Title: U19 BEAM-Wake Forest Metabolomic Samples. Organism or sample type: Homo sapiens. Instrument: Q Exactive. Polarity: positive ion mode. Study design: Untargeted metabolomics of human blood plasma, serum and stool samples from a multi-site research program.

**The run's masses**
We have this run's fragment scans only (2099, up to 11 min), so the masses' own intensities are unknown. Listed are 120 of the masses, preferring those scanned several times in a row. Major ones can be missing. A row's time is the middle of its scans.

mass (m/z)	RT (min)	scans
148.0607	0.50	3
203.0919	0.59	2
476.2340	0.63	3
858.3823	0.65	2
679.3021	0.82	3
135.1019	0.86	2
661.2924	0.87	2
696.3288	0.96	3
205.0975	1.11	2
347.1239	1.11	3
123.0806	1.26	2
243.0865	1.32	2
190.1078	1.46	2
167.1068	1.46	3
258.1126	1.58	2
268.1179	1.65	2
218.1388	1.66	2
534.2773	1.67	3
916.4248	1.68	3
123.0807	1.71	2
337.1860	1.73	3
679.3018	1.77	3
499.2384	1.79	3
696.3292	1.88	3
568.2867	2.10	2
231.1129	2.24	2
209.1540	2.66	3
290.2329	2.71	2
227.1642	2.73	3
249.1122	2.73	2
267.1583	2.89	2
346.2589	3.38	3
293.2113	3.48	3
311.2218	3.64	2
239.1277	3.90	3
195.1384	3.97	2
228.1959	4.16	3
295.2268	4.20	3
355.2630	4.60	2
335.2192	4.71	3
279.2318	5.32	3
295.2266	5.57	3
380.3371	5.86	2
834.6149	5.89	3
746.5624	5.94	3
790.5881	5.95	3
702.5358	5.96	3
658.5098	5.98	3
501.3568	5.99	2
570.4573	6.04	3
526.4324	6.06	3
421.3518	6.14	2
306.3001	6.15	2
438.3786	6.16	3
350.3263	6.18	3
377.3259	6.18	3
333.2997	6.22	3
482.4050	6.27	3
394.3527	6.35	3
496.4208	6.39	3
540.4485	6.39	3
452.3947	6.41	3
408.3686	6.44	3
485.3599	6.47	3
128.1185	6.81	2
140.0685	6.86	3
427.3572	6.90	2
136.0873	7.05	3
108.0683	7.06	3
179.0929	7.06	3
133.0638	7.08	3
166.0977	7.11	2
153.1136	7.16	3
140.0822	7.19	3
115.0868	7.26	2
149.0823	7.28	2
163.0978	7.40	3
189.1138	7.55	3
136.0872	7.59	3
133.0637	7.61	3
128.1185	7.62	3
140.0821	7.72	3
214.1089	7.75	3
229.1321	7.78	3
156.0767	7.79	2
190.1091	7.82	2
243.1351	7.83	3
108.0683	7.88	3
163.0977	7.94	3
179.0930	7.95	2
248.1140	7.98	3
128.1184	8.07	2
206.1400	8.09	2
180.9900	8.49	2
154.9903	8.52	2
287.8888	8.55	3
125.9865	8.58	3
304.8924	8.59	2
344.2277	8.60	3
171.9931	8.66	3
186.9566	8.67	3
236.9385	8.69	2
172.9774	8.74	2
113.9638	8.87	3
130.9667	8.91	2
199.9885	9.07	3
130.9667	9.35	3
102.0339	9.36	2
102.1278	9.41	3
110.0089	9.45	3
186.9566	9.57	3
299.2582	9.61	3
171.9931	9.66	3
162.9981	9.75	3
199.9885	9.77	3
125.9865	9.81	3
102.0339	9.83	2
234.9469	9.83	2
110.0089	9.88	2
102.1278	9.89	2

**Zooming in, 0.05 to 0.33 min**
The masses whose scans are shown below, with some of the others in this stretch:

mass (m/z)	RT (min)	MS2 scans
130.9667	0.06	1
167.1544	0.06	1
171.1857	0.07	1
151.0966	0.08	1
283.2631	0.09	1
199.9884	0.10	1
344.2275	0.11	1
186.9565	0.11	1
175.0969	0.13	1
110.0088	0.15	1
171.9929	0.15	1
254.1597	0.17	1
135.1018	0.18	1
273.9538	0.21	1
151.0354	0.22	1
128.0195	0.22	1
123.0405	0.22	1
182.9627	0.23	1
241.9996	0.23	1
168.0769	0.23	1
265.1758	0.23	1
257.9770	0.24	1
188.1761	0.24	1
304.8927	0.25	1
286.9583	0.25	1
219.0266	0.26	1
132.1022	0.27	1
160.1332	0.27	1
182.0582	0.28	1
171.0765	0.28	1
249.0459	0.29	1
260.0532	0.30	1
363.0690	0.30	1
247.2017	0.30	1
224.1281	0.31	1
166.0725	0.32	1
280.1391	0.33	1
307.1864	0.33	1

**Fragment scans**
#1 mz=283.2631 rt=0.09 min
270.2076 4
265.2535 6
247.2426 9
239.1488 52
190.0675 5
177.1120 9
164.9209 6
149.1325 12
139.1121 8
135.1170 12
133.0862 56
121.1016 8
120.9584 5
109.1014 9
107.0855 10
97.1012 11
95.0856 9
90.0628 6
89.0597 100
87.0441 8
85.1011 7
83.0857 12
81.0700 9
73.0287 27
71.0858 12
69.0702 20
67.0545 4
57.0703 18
Ion formula C18H35O2+; adduct and structure open.
Peaks:
- 57.0703: C4H9+
- 67.0545: C5H7+
- 69.0702: C5H9+
- 71.0858: C5H11+
- 73.0287: C3H5O2+
- 81.0700: C6H9+
- 83.0857: C6H11+
- 85.1011: C6H13+
- 87.0441: C4H7O2+
- 95.0856: C7H11+
- 97.1012: C7H13+
- 107.0855: C8H11+
- 109.1014: C8H13+
- 121.1016: C9H13+
- 135.1170: C10H15+
- 139.1121: C9H15O+
- 149.1325: C11H17+
- 247.2426: C18H31+ (loss of 2 H2O)
- 265.2535: C18H33O+ (loss of H2O)

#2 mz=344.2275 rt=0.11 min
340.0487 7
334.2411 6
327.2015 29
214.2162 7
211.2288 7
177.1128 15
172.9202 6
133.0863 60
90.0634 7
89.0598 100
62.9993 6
heptaethylene glycol, OCCOCCOCCOCCOCCOCCOCCO or a close isomer (C14H30O8, [M+NH4]+).
Peaks:
- 89.0598: C4H9O2+
- 133.0863: C6H13O3+
- 177.1128: C8H17O4+
- 214.2162: C13H28NO+
- 327.2015: C14H31O8+ (loss of NH3)
Possible structures for C14H30O8 [M+NH4]+ (probability):
- 47% heptaethylene glycol, OCCOCCOCCOCCOCCOCCOCCO
- 53% something else

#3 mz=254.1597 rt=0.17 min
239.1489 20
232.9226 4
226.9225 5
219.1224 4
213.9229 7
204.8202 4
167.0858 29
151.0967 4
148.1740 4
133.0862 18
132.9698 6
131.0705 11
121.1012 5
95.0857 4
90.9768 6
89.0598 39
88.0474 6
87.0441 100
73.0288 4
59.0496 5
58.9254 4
Ion C10H24NO6+, likely [M+NH4]+ of C10H20O6; structure open.
Peaks:
- 59.0496: C3H7O+
- 73.0288: C3H5O2+
- 87.0441: C4H7O2+
- 89.0598: C4H9O2+
- 121.1012: C9H13+
- 131.0705: C6H11O3+
- 133.0862: C6H13O3+
- 151.0967: C6H15O4+

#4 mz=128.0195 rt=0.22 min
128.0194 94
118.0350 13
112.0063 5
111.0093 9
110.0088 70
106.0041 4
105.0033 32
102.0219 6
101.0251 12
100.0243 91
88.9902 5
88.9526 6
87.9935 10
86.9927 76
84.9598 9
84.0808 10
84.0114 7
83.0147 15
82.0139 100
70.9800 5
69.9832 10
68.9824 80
Reads as magnesium adduct ion (MgC3H6NO3+).

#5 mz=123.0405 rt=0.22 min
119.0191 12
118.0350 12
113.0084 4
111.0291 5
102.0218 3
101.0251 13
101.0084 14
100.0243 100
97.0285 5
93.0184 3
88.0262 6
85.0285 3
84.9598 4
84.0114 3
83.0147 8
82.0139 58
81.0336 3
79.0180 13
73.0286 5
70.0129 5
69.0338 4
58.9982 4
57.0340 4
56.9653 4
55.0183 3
Reads as magnesium adduct ion (MgC4H7N2O+).

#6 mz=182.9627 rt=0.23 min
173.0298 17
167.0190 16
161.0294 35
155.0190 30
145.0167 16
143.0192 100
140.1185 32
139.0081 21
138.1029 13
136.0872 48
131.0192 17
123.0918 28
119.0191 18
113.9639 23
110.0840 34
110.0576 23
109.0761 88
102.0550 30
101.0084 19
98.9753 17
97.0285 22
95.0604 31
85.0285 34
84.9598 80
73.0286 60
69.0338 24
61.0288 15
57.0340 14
Not annotated.

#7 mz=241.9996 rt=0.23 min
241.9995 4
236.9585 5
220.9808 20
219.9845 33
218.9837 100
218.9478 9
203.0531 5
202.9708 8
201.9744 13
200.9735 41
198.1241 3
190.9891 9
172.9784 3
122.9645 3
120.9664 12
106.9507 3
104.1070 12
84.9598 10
Likely inorganic or metal-containing ion.

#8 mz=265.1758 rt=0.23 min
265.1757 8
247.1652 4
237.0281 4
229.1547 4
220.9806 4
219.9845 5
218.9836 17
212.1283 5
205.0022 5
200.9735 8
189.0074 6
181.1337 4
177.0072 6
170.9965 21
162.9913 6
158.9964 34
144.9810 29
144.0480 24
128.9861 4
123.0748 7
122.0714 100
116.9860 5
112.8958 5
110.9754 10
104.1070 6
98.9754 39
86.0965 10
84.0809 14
Tentative composition C11H25N2O5+. Some main peaks are unassigned, so the spectrum may be mixed.

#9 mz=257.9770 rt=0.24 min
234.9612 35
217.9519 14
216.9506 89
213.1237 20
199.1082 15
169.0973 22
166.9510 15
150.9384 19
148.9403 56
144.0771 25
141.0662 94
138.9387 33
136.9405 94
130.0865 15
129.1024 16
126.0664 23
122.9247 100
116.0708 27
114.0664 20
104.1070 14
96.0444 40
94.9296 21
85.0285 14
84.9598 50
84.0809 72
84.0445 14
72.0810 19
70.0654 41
Likely inorganic or metal-containing ion. A better scan would help confirm this.

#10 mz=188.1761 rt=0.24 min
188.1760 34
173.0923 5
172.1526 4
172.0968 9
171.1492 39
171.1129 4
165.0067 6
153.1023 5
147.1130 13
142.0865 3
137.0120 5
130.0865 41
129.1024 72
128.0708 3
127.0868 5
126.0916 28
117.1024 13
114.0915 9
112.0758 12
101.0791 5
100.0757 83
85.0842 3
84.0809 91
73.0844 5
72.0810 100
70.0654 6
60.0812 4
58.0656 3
Neutral formula C9H21N3O ([M+H]+); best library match N1-Acetylspermidine, SMILES CC(=O)NCCCNCCCCN.
Peaks:
- 58.0656: C3H8N+
- 60.0812: C3H10N+
- 70.0654: C4H8N+
- 72.0810: C4H10N+
- 84.0809: C5H10N+
- 100.0757: C5H10NO+ (loss of C4H12N2)
- 114.0915: C6H12NO+ (loss of C3H10N2)
- 117.1024: C5H13N2O+ (loss of C4H9N)
- 129.1024: C6H13N2O+ (loss of C3H9N)
- 171.1492: C9H19N2O+ (loss of NH3)
- 188.1760: C9H22N3O+ (precursor)

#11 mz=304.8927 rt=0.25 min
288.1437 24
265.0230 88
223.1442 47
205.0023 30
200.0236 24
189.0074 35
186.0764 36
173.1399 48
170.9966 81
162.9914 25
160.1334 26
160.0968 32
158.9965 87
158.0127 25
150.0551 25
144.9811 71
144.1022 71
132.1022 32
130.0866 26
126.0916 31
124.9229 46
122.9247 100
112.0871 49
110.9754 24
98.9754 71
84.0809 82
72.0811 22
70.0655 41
Likely inorganic or metal-containing ion. A better scan would help confirm this.

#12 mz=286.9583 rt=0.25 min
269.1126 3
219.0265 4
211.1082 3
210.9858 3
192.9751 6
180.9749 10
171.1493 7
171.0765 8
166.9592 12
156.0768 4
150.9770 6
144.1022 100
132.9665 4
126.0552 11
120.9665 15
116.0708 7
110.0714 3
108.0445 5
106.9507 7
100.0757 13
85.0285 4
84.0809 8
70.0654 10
By mass alone: 84.0809 C5H10N+, 70.0654 C4H8N+.

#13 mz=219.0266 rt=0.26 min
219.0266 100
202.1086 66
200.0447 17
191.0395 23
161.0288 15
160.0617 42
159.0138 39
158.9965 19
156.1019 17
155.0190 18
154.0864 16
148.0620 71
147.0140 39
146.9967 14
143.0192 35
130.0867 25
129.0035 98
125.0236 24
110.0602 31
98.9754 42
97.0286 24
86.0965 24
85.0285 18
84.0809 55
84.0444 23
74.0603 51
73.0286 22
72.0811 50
By mass alone: 125.0236 C6H5O3+, 97.0286 C5H5O2+, 85.0285 C4H5O2+, 84.0444 C4H6NO+, 74.0603 C3H8NO+, 73.0286 C3H5O2+. Possible markers: 84.0444 (glutamate or glutamine fragment).

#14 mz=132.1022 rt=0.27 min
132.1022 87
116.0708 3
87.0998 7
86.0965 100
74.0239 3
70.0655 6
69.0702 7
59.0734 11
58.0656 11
Ion C6H14NO2+, likely [M+H]+ of C6H13NO2; structure open.
Peaks:
- 58.0656: C3H8N+ (loss of C3H6O2)
- 69.0702: C5H9+ (loss of CH5NO2)
- 70.0655: C4H8N+ (loss of C2H6O2)
- 86.0965: C5H12N+ (loss of CH2O2)
- 132.1022: C6H14NO2+ (precursor)
Possible structures for C6H13NO2 [M+H]+ (probability):
- 24% Alanine betaine, CC(C(=O)[O-])[N+](C)(C)C
- 6% Leucine, CC(C)CC(N)C(=O)O
- 6% Isoleucine, CCC(C)C(N)C(=O)O
- 64% something else

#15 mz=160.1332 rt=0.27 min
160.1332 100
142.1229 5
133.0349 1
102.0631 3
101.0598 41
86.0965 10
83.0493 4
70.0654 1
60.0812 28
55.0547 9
Ion formula C8H18NO2+; adduct and structure open.
Peaks:
- 55.0547: C4H7+
- 60.0812: C3H10N+
- 83.0493: C5H7O+
- 86.0965: C5H12N+ (loss of C3H6O2)
- 101.0598: C5H9O2+ (loss of C3H9N)
- 142.1229: C8H16NO+ (loss of H2O)
- 160.1332: C8H18NO2+ (precursor)

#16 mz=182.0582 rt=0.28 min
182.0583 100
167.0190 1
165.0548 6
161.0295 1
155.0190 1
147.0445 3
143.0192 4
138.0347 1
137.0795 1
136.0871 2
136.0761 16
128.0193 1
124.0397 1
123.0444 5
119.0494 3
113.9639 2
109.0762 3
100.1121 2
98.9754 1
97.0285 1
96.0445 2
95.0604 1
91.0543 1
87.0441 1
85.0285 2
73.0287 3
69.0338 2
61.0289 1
By mass alone: 124.0397 C6H6NO2+, 123.0444 C7H7O2+, 91.0543 C7H7+, 87.0441 C4H7O2+, 73.0287 C3H5O2+, 69.0338 C4H5O+, 61.0289 C2H5O2+.

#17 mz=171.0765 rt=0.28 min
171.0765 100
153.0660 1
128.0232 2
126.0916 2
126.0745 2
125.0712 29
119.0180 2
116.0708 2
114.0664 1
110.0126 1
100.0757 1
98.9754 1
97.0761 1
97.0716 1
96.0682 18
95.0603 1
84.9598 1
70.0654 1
[M+H]+ of C7H10N2O3; best candidate, uncertain: 1-methyl-5-imidazolelactic acid, Cn1cncc1CC(O)C(=O)O. Class: Azoles.
Peaks:
- 70.0654: C4H8N+
- 95.0603: C5H7N2+ (loss of C2H4O3)
- 97.0761: C5H9N2+ (loss of C2H2O3)
- 116.0708: C5H10NO2+ (loss of C2HNO)
- 125.0712: C6H9N2O+ (loss of CH2O2)
- 171.0765: C7H11N2O3+ (precursor)
Possible structures for C7H10N2O3 [M+H]+ (probability):
- 62% 1-methyl-5-imidazolelactic acid, Cn1cncc1CC(O)C(=O)O
- 38% something else

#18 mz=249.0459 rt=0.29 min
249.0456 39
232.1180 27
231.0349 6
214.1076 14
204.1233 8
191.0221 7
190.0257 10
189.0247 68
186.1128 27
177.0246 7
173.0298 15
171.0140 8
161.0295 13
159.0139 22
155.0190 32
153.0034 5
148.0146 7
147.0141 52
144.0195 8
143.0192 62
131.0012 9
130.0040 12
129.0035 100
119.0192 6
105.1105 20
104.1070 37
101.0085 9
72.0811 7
Precursor loses C2H4O2 to 189.0247.

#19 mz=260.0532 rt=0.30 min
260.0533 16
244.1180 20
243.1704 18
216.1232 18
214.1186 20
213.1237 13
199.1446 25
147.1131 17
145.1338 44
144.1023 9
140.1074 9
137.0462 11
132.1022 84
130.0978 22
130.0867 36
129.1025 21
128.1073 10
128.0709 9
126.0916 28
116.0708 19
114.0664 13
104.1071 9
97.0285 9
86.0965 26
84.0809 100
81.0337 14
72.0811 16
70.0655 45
Tentative composition C6H15NO8P+. The call may need more than this one scan.
Peaks:
- 70.0655: C4H8N+
- 72.0811: C4H10N+
- 81.0337: C5H5O+
- 84.0809: C5H10N+
- 86.0965: C5H12N+
- 97.0285: C5H5O2+
- 104.1071: C5H14NO+
- 116.0708: C5H10NO2+
- 128.0709: C6H10NO2+
- 130.0867: C6H12NO2+
- 260.0533: C6H15NO8P+ (precursor)
Possible structures for C6H14NO8P [M+H]+ (probability):
- 46% glycero-3-phosphoserine, NC(COP(=O)(O)OCC(O)CO)C(=O)O
- 54% something else

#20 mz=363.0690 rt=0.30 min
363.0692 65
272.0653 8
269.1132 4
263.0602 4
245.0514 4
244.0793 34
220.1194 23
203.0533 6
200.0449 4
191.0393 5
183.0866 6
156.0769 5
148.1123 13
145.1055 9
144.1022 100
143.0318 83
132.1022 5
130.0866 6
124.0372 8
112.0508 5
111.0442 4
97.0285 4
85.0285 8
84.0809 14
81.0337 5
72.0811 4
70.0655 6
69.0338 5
By mass alone: 148.1123 C10H14N+, 144.1022 C7H14NO2+, 132.1022 C6H14NO2+, 130.0866 C6H12NO2+, 112.0508 C4H6N3O+, 85.0285 C4H5O2+, 84.0809 C5H10N+, 70.0655 C4H8N+.

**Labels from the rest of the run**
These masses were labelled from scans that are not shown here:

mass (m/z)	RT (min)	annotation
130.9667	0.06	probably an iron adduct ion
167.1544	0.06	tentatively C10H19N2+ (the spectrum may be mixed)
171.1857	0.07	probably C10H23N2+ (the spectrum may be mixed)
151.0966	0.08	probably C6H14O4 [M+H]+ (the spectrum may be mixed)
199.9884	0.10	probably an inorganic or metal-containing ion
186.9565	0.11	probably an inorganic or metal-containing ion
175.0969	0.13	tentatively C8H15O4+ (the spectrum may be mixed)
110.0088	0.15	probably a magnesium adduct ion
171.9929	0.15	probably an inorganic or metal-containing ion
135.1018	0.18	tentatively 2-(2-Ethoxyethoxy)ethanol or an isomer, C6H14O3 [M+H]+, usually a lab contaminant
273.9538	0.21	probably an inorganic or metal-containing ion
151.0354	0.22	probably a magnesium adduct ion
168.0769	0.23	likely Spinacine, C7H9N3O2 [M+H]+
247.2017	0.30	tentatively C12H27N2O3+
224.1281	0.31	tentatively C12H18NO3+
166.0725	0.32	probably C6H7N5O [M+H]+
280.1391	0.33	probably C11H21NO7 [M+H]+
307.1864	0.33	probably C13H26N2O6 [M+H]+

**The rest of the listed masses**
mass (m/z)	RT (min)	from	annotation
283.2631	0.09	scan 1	C18H35O2+
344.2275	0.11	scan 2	heptaethylene glycol or an isomer, C14H30O8 [M+NH4]+, usually a lab contaminant
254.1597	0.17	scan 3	probably C10H20O6 [M+NH4]+
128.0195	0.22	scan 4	probably a magnesium adduct ion
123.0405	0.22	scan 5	probably a magnesium adduct ion
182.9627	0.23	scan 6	unlabelled
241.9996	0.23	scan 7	probably an inorganic or metal-containing ion
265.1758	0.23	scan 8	tentatively C11H25N2O5+ (the spectrum may be mixed)
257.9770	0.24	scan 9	probably an inorganic or metal-containing ion
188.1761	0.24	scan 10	putatively N1-Acetylspermidine, C9H21N3O [M+H]+
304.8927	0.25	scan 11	probably an inorganic or metal-containing ion
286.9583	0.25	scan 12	unlabelled
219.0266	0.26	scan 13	unlabelled
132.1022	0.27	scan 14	probably C6H13NO2 [M+H]+
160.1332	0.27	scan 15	C8H18NO2+
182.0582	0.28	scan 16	unlabelled
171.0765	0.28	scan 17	tentatively 1-methyl-5-imidazolelactic acid, C7H10N2O3 [M+H]+
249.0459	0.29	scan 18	unlabelled
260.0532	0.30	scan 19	tentatively C6H15NO8P+
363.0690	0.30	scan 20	unlabelled